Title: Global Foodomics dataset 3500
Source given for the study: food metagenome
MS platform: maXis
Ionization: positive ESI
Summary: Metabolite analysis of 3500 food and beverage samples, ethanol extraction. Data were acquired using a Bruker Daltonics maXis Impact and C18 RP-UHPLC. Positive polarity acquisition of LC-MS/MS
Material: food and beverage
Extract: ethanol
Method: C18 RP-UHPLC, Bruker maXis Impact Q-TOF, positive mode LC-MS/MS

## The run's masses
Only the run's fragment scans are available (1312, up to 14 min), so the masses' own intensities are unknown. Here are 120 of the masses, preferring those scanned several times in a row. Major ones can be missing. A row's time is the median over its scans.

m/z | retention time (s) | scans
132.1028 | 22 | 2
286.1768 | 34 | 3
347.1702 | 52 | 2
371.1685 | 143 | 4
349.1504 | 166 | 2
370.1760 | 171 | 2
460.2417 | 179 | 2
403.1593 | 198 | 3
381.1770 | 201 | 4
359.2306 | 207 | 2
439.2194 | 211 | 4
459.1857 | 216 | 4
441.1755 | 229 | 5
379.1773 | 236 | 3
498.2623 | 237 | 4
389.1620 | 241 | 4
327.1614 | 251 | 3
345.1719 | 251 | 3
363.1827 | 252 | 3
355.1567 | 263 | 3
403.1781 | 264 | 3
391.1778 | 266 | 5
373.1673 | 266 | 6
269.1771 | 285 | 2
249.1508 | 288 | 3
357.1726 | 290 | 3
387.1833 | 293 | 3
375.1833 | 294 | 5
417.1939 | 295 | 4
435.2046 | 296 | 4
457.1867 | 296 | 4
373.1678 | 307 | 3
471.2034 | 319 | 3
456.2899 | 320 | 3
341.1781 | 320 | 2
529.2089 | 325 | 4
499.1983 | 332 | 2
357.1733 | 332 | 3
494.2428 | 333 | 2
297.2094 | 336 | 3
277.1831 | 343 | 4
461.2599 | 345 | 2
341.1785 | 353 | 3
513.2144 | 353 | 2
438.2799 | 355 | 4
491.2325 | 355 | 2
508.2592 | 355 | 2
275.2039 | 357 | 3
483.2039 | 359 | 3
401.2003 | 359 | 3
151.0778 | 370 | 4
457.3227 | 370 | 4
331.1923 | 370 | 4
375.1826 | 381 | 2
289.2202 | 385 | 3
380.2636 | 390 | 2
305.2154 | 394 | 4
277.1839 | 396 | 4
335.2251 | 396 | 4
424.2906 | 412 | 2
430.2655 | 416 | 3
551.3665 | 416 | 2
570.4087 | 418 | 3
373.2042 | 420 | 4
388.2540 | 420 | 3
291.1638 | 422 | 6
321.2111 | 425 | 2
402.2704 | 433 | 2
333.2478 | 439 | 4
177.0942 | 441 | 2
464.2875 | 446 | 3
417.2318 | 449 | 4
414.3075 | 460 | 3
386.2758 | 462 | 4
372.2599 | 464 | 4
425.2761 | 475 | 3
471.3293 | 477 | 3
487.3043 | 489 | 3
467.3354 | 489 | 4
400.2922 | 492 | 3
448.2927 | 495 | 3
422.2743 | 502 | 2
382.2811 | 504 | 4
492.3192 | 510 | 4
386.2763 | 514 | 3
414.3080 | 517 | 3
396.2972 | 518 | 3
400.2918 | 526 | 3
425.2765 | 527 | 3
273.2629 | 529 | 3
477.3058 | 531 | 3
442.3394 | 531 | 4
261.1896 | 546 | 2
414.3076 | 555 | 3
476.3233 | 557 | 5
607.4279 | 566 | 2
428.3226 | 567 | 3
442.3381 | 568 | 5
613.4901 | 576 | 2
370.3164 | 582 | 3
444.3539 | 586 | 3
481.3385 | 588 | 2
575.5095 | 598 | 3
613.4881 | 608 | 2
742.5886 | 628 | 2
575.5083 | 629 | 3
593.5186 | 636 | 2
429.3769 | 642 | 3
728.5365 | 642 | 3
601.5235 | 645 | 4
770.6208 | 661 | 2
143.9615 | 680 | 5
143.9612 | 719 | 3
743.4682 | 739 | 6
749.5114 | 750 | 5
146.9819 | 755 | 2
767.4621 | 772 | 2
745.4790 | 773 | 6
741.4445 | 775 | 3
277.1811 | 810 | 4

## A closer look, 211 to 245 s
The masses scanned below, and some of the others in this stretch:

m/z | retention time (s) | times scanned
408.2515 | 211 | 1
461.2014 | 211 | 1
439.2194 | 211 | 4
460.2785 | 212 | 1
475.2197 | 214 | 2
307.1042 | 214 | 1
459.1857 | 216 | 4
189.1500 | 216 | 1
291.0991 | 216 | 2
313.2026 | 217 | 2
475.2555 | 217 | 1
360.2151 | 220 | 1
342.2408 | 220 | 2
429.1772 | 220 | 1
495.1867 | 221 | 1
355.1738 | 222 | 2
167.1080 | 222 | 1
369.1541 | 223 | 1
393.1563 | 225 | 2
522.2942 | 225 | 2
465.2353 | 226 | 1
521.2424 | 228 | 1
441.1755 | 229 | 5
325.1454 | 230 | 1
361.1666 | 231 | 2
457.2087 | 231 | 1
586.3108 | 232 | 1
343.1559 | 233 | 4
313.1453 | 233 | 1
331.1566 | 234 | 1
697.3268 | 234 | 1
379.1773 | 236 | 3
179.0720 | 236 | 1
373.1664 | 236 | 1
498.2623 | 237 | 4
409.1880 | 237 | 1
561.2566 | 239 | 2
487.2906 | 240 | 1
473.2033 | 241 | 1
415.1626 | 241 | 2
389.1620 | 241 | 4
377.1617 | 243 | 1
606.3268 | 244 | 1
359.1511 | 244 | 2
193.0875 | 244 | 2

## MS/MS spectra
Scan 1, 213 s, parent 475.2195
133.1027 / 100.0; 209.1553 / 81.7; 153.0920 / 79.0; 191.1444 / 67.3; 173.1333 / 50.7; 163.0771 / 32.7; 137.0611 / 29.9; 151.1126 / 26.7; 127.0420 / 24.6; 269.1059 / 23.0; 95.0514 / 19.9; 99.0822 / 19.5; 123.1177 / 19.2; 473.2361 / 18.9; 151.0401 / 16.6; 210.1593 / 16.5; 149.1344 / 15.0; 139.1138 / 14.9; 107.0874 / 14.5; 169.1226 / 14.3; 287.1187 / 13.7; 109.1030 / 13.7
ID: Ion C22H35O11+, likely [M+H]+ of C22H34O11; structure open.
Peak assignments: m/z 99.0822 C6H11O+; m/z 123.1177 C9H15+; m/z 133.1027 C10H13+; m/z 149.1344 C11H17+; m/z 151.0401 C8H7O3+; m/z 151.1126 C10H15O+; m/z 153.0920 C9H13O2+; m/z 163.0771 C10H11O2+; m/z 173.1333 C13H17+; m/z 191.1444 C13H19O+; m/z 209.1553 C13H21O2+

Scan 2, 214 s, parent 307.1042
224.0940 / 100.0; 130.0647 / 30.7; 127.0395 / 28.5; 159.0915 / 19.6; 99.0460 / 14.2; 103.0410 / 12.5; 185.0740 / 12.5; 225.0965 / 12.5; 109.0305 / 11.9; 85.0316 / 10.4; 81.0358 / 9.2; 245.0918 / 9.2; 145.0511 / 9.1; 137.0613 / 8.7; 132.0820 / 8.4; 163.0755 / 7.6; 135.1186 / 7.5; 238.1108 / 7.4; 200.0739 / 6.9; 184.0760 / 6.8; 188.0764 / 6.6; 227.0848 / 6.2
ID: Best ion formula, uncertain: C12H19O9+. This scan alone may not settle the call. Much of the strong signal is not assigned to this ion.

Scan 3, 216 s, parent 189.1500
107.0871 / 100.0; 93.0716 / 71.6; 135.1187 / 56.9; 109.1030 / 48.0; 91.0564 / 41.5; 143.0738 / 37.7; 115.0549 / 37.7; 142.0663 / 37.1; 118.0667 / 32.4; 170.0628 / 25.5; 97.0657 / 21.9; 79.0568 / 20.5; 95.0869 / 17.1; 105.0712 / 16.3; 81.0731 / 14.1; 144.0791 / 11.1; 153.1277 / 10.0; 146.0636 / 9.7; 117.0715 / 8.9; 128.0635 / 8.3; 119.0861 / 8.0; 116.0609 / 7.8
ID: Losses from the precursor: 3 H2O to 135.1187. By mass alone: 119.0861 C9H11+. No confident formula. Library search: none.

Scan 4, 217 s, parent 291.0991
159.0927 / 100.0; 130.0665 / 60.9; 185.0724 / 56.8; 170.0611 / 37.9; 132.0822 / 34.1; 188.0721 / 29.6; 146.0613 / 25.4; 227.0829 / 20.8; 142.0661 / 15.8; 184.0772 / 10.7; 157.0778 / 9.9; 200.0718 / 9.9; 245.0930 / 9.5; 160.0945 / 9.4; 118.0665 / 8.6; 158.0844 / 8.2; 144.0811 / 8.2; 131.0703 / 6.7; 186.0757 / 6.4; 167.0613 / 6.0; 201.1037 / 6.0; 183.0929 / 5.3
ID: Tentatively Malonyltryptophan, O=C(O)CC(=O)NC(Cc1c[nH]c2ccccc12)C(=O)O (C14H14N2O5, [M+H]+).
Peak assignments: m/z 118.0665 C8H8N+; m/z 130.0665 C9H8N+; m/z 132.0822 C9H10N+; m/z 142.0661 C10H8N+; m/z 144.0811 C10H10N+; m/z 146.0613 C9H8NO+; m/z 157.0778 C10H9N2+; m/z 159.0927 C10H11N2+; m/z 167.0613 C11H7N2+; m/z 170.0611 C11H8NO+; m/z 183.0929 C12H11N2+; m/z 184.0772 C12H10NO+; m/z 185.0724 C11H9N2O+; m/z 188.0721 C11H10NO2+; m/z 200.0718 C12H10NO2+ loss of C2H5NO3; m/z 201.1037 C12H13N2O+ loss of C2H2O4; m/z 227.0829 C13H11N2O2+ loss of CH2O2 + H2O; m/z 245.0930 C13H13N2O3+ loss of CH2O2
Structure candidates for C14H14N2O5 [M+H]+, most likely first: Malonyltryptophan, O=C(O)CC(=O)NC(Cc1c[nH]c2ccccc12)C(=O)O, p=0.66; none of these, p=0.34

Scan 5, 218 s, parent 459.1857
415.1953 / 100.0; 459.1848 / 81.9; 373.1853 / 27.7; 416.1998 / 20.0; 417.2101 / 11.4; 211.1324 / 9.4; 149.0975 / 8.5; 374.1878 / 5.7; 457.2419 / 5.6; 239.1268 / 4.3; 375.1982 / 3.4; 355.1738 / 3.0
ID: Ion C19H32NaO11+, likely [M+Na]+ of C19H32O11; structure open.
Peak assignments: m/z 149.0975 C10H13O+; m/z 211.1324 C10H20NaO3+; m/z 239.1268 C11H20NaO4+; m/z 373.1853 C16H30NaO8+ loss of C3H2O3; m/z 415.1953 C18H32NaO9+ loss of CO2; m/z 459.1848 precursor

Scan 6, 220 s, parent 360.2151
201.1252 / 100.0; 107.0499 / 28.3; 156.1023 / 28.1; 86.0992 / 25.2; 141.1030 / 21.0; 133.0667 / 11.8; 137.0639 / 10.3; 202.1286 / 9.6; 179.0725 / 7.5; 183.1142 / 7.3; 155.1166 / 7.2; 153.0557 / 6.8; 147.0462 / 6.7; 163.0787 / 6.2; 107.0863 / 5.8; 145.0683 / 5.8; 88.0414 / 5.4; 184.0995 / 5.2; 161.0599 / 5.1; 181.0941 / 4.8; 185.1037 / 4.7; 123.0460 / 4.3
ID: Ion C16H30N3O6+, likely [M+H]+ of C16H29N3O6; structure open. This scan alone may not settle the call.
Peak assignments: m/z 107.0499 C7H7O+; m/z 107.0863 C8H11+; m/z 123.0460 C7H7O2+; m/z 133.0667 C9H9O+; m/z 141.1030 C7H13N2O+; m/z 147.0462 C9H7O2+; m/z 153.0557 C8H9O3+; m/z 156.1023 C8H14NO2+; m/z 179.0725 C10H11O3+; m/z 183.1142 C9H15N2O2+; m/z 201.1252 C9H17N2O3+
Structure candidates for C16H29N3O6 [M+H]+, most likely first: Asp-Ile-Ile, CCC(C)C(NC(=O)C(NC(=O)C(N)CC(=O)O)C(C)CC)C(=O)O, p=0.09; Asp-Leu-Ile, CCC(C)C(NC(=O)C(CC(C)C)NC(=O)C(N)CC(=O)O)C(=O)O, p=0.06; Asp-Leu-Leu, CC(C)CC(NC(=O)C(CC(C)C)NC(=O)C(N)CC(=O)O)C(=O)O, p=0.06; Asp-Ile-Leu, CCC(C)C(NC(=O)C(N)CC(=O)O)C(=O)NC(CC(C)C)C(=O)O, p=0.06; none of these, p=0.73

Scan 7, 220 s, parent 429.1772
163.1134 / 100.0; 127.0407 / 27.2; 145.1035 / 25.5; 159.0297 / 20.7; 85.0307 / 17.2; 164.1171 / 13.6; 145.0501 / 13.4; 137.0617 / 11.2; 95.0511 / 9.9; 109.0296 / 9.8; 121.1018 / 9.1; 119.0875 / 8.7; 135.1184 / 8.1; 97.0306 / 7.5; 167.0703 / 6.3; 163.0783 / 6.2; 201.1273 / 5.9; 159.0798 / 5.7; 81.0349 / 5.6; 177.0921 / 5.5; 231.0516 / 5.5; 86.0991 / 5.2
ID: Ion C20H29O10+, likely [M+H]+ of C20H28O10; structure open.
Peak assignments: m/z 81.0349 C5H5O+; m/z 109.0296 C6H5O2+; m/z 121.1018 C9H13+; m/z 127.0407 C6H7O3+; m/z 135.1184 C10H15+; m/z 145.0501 C6H9O4+; m/z 159.0297 C6H7O5+; m/z 163.1134 C11H15O+; m/z 177.0921 C11H13O2+; m/z 231.0516 C9H11O7+

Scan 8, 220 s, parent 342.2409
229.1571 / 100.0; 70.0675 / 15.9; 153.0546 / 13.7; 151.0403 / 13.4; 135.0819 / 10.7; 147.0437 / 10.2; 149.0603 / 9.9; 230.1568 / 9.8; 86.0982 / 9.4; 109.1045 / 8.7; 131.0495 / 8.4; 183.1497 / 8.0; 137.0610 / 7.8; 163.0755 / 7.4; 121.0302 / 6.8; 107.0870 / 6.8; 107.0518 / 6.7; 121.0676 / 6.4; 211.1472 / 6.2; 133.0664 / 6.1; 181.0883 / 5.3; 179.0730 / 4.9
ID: Ion C17H32N3O4+, likely [M+H]+ of C17H31N3O4; structure open. This scan alone may not settle the call.
Peak assignments: m/z 107.0870 C8H11+; m/z 121.0302 C7H5O2+; m/z 131.0495 C9H7O+; m/z 133.0664 C9H9O+; m/z 135.0819 C9H11O+; m/z 147.0437 C7H5N3O+•; m/z 149.0603 C9H9O2+; m/z 151.0403 C8H7O3+; m/z 153.0546 C6H7N3O2+•; m/z 181.0883 C10H13O3+; m/z 183.1497 C10H19N2O+; m/z 229.1571 C11H21N2O3+; m/z 230.1568 C15H20NO+

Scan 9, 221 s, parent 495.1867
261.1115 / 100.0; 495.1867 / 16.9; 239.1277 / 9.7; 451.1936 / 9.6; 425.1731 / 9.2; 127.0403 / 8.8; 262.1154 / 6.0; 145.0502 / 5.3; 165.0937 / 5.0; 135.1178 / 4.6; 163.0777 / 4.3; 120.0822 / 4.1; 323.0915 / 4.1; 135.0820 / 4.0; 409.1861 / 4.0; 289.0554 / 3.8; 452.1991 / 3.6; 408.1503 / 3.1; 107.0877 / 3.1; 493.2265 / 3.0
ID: Ion C22H32NaO11+, likely [M+Na]+ of C22H32O11; structure open. This scan alone may not settle the call.
Peak assignments: m/z 127.0403 C6H7O3+; m/z 135.0820 C9H11O+; m/z 135.1178 C10H15+; m/z 145.0502 C6H9O4+; m/z 239.1277 C11H20NaO4+; m/z 261.1115 C13H18NaO4+; m/z 495.1867 precursor

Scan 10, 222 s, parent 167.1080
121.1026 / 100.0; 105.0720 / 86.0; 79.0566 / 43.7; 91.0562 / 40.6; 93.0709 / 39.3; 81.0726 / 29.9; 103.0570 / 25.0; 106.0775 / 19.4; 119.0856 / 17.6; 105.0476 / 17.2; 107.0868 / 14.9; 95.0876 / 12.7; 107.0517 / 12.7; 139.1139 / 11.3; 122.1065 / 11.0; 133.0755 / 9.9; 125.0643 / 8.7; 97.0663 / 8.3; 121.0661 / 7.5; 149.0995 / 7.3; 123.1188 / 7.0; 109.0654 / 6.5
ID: Losses from the precursor: CO to 139.1139, CH2O2 to 121.1026, C2H4O2 to 107.0868. By mass alone: 121.1026 C9H13+, 121.0661 C8H9O+, 119.0856 C9H11+, 107.0868 C8H11+, 97.0663 C6H9O+, 93.0709 C7H9+. No confident formula. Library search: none.

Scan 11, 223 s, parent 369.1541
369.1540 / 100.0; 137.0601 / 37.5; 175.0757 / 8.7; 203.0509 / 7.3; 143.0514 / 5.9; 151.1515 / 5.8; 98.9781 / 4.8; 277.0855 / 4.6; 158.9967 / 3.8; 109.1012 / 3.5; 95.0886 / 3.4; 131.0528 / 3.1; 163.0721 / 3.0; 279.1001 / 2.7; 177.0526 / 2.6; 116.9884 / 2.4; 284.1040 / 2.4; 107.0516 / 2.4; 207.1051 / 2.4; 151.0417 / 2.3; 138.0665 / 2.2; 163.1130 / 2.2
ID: By mass alone: 138.0665 C6H8N3O+, 109.1012 C8H13+. No confident formula. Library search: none.

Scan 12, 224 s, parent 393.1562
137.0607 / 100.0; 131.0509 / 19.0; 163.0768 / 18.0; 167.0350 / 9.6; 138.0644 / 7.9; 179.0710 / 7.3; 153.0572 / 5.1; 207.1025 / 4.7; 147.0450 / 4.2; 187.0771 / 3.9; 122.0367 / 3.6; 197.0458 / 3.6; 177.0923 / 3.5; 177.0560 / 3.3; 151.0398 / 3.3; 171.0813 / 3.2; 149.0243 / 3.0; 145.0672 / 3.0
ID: Comes out with scan 7, and together they fit one molecule, C20H28O10, as [M+H]+ there and [M+H-2H2O]+ here. So this ion is probably C20H25O8+.
Peak assignments: m/z 131.0509 C9H7O+; m/z 147.0450 C9H7O2+; m/z 163.0768 C10H11O2+; m/z 167.0350 C8H7O4+; m/z 179.0710 C10H11O3+; m/z 207.1025 C12H15O3+

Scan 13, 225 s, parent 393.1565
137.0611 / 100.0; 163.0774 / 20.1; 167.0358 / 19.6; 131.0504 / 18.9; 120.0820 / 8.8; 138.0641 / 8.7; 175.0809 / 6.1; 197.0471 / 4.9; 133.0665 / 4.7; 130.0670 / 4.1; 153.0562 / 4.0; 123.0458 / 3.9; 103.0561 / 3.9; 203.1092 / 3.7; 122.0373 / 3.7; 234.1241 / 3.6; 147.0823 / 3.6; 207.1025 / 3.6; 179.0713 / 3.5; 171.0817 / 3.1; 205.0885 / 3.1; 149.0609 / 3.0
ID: Comes out with scan 7, and the two masses fit one molecule, C20H28O10, as [M+H]+ there and [M+H-2H2O]+ here. The ion is then C20H25O8+.
Peak assignments: m/z 131.0504 C9H7O+; m/z 133.0665 C9H9O+; m/z 163.0774 C10H11O2+; m/z 167.0358 C8H7O4+; m/z 197.0471 C9H9O5+

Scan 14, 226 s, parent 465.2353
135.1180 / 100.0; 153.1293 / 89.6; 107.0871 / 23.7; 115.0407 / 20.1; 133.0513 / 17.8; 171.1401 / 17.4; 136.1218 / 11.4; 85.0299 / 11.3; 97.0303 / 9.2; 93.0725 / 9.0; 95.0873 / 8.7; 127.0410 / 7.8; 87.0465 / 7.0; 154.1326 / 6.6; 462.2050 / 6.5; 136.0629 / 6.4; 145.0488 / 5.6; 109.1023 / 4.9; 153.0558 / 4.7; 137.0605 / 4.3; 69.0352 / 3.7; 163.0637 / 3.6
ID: Ion formula C21H37O11+; adduct and structure open.
Peak assignments: m/z 85.0299 C4H5O2+; m/z 107.0871 C8H11+; m/z 109.1023 C8H13+; m/z 115.0407 C5H7O3+; m/z 133.0513 C5H9O4+; m/z 135.1180 C10H15+; m/z 153.0558 C8H9O3+; m/z 153.1293 C10H17O+; m/z 171.1401 C10H19O2+

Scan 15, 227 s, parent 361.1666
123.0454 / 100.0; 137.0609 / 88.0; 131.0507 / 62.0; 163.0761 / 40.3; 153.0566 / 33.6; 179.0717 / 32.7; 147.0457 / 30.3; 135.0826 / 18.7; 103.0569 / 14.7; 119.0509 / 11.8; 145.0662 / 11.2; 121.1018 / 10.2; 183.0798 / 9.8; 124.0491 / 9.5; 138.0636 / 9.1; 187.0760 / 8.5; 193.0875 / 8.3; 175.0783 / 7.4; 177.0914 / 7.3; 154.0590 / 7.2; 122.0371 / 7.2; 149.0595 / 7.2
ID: Best ion formula, uncertain: C20H25O6+.
Peak assignments: m/z 119.0509 C8H7O+; m/z 121.1018 C9H13+; m/z 123.0454 C7H7O2+; m/z 131.0507 C9H7O+; m/z 145.0662 C10H9O+; m/z 147.0457 C9H7O2+; m/z 153.0566 C8H9O3+; m/z 163.0761 C10H11O2+; m/z 177.0914 C11H13O2+; m/z 179.0717 C10H11O3+; m/z 187.0760 C12H11O2+; m/z 193.0875 C11H13O3+

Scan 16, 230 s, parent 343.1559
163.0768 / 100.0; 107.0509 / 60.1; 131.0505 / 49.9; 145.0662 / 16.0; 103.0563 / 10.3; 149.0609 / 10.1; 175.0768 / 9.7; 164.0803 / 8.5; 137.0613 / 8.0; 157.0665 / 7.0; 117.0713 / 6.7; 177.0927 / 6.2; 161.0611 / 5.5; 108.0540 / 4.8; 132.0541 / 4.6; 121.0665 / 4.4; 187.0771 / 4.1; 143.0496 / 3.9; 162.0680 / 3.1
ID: Best ion formula, uncertain: C20H23O5+.
Peak assignments: m/z 107.0509 C7H7O+; m/z 117.0713 C9H9+; m/z 121.0665 C8H9O+; m/z 131.0505 C9H7O+; m/z 145.0662 C10H9O+; m/z 149.0609 C9H9O2+; m/z 157.0665 C11H9O+; m/z 161.0611 C10H9O2+; m/z 163.0768 C10H11O2+; m/z 175.0768 C11H11O2+; m/z 177.0927 C11H13O2+; m/z 187.0771 C12H11O2+

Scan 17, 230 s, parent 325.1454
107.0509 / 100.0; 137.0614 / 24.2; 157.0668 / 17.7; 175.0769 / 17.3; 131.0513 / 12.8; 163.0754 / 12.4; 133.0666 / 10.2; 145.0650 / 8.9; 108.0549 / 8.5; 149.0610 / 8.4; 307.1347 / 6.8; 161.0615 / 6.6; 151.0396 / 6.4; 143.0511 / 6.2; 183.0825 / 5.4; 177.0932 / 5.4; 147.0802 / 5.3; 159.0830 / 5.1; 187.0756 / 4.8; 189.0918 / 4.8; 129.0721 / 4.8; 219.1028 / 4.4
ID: Ion formula C20H21O4+; adduct and structure open.
Peak assignments: m/z 107.0509 C7H7O+; m/z 133.0666 C9H9O+; m/z 143.0511 C10H7O+; m/z 145.0650 C10H9O+; m/z 149.0610 C9H9O2+; m/z 151.0396 C8H7O3+; m/z 157.0668 C11H9O+; m/z 161.0615 C10H9O2+; m/z 175.0769 C11H11O2+; m/z 177.0932 C11H13O2+; m/z 183.0825 C13H11O+; m/z 189.0918 C12H13O2+; m/z 219.1028 C13H15O3+; m/z 307.1347 C20H19O3+ loss of H2O

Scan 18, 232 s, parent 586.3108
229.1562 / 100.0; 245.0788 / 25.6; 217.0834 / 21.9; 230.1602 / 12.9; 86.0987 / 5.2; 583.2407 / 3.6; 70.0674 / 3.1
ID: Best ion formula, uncertain: C26H44N5O10+.
Peak assignments: m/z 217.0834 C8H13N2O5+; m/z 229.1562 C11H21N2O3+; m/z 245.0788 C9H13N2O6+

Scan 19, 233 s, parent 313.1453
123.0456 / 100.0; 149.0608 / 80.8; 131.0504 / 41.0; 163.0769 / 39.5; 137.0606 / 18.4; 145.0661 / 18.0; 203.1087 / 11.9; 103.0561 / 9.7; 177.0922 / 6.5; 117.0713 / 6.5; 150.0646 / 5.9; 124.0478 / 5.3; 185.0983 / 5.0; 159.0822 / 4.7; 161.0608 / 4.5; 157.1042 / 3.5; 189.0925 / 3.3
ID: Ion formula C19H21O4+; adduct and structure open.
Peak assignments: m/z 117.0713 C9H9+; m/z 123.0456 C7H7O2+; m/z 131.0504 C9H7O+; m/z 145.0661 C10H9O+; m/z 149.0608 C9H9O2+; m/z 159.0822 C11H11O+; m/z 161.0608 C10H9O2+; m/z 163.0769 C10H11O2+; m/z 177.0922 C11H13O2+; m/z 185.0983 C13H13O+; m/z 203.1087 C13H15O2+

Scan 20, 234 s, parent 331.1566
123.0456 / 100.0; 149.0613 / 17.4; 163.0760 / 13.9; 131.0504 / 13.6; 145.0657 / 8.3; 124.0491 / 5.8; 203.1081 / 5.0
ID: Ion C19H23O5+, likely [M+H]+ of C19H22O5; structure open.
Peak assignments: m/z 123.0456 C7H7O2+; m/z 131.0504 C9H7O+; m/z 145.0657 C10H9O+; m/z 149.0613 C9H9O2+; m/z 163.0760 C10H11O2+; m/z 203.1081 C13H15O2+

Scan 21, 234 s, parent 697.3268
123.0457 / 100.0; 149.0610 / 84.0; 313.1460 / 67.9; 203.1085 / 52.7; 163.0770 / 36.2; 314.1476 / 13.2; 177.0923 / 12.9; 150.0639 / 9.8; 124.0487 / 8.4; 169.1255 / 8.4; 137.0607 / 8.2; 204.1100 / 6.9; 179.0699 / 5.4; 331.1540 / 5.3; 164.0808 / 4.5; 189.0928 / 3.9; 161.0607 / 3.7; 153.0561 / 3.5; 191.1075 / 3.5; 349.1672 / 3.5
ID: Best ion formula, uncertain: C31H53O17+. This scan alone may not settle the call.
Peak assignments: m/z 123.0457 C7H7O2+; m/z 149.0610 C9H9O2+; m/z 163.0770 C10H11O2+; m/z 177.0923 C11H13O2+; m/z 203.1085 C13H15O2+; m/z 313.1460 C19H21O4+

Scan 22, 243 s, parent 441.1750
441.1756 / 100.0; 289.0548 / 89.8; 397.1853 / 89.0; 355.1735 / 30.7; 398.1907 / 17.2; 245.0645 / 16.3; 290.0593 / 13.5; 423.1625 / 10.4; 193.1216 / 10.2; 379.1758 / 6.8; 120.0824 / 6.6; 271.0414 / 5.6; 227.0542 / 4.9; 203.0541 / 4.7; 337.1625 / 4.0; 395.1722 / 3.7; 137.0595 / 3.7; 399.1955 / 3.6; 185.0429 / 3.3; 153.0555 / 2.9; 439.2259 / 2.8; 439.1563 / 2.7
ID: Ion C19H30NaO10+, likely [M+Na]+ of C19H30O10; structure open.
Peak assignments: m/z 193.1216 C10H18NaO2+; m/z 203.0541 C6H12NaO6+; m/z 227.0542 C8H12NaO6+; m/z 245.0645 C8H14NaO7+; m/z 289.0548 C9H14NaO9+; m/z 355.1735 C16H28NaO7+ loss of C3H2O3; m/z 379.1758 C18H28NaO7+ loss of CH2O3; m/z 395.1722 C18H28NaO8+ loss of CH2O2; m/z 397.1853 C18H30NaO8+ loss of CO2; m/z 441.1756 precursor
Structure candidates for C19H30O10 [M+Na]+, most likely first: CC(C)C1=CC(OC2OC(COC(=O)CC(=O)O)C(O)C(O)C2O)C(C)(O)CC1, p=0.17; C=CC(C)(O)CCC=C(C)COC1OC(COC(=O)CC(=O)O)C(O)C(O)C1O (in silico), p=0.05; none of these, p=0.78

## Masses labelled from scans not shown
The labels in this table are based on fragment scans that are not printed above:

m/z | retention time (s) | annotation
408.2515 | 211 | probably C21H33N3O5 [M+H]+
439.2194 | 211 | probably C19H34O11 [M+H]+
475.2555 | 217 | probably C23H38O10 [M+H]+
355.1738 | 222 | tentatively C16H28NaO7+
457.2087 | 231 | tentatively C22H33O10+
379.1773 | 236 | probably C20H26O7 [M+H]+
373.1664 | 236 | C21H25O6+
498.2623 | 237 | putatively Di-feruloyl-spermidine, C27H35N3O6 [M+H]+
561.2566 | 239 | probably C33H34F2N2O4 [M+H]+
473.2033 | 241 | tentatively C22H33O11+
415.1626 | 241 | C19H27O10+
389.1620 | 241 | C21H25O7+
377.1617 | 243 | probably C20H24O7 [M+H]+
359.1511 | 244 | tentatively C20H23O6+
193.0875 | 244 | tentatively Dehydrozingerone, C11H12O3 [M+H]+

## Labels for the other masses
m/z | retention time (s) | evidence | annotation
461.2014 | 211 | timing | probably [M+Na]+ of the molecule that gives 439.2194 (C19H34O11)
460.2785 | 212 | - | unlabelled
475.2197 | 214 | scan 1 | probably C22H34O11 [M+H]+
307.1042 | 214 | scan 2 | tentatively C12H19O9+ (the spectrum may be mixed)
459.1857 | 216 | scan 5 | probably C19H32O11 [M+Na]+
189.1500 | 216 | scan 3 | unlabelled
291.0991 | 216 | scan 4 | tentatively Malonyltryptophan, C14H14N2O5 [M+H]+
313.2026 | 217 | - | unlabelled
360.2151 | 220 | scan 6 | probably C16H29N3O6 [M+H]+
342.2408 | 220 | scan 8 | probably C17H31N3O4 [M+H]+
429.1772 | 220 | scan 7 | probably C20H28O10 [M+H]+
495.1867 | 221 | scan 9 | probably C22H32O11 [M+Na]+
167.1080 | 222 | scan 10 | unlabelled
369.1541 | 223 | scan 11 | unlabelled
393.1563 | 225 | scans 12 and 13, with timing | probably [M+H-2H2O]+ of the molecule that gives 429.1772 (C20H28O10)
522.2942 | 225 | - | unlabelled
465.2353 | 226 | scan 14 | C21H37O11+
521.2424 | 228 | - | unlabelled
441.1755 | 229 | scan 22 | probably C19H30O10 [M+Na]+
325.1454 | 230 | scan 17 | C20H21O4+
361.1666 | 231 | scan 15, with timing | probably [M+H-H2O]+ of the molecule that gives 379.1773 (C20H26O7)
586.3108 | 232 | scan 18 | tentatively C26H44N5O10+
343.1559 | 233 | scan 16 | tentatively C20H23O5+
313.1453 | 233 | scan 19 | C19H21O4+
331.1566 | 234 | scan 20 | probably C19H22O5 [M+H]+
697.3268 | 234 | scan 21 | tentatively C31H53O17+
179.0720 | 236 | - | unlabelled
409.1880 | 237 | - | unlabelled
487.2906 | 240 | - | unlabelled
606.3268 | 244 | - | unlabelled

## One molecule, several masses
- At 211 s, 2 masses probably come from one molecule, C19H34O11: 439.2194 [M+H]+ and 461.2014 [M+Na]+.
- At 220 s, 2 masses probably come from one molecule, C20H28O10: 429.1772 [M+H]+ and 393.1563 [M+H-2H2O]+.
- At 236 s, 2 masses probably come from one molecule, C20H26O7: 379.1773 [M+H]+ and 361.1666 [M+H-H2O]+.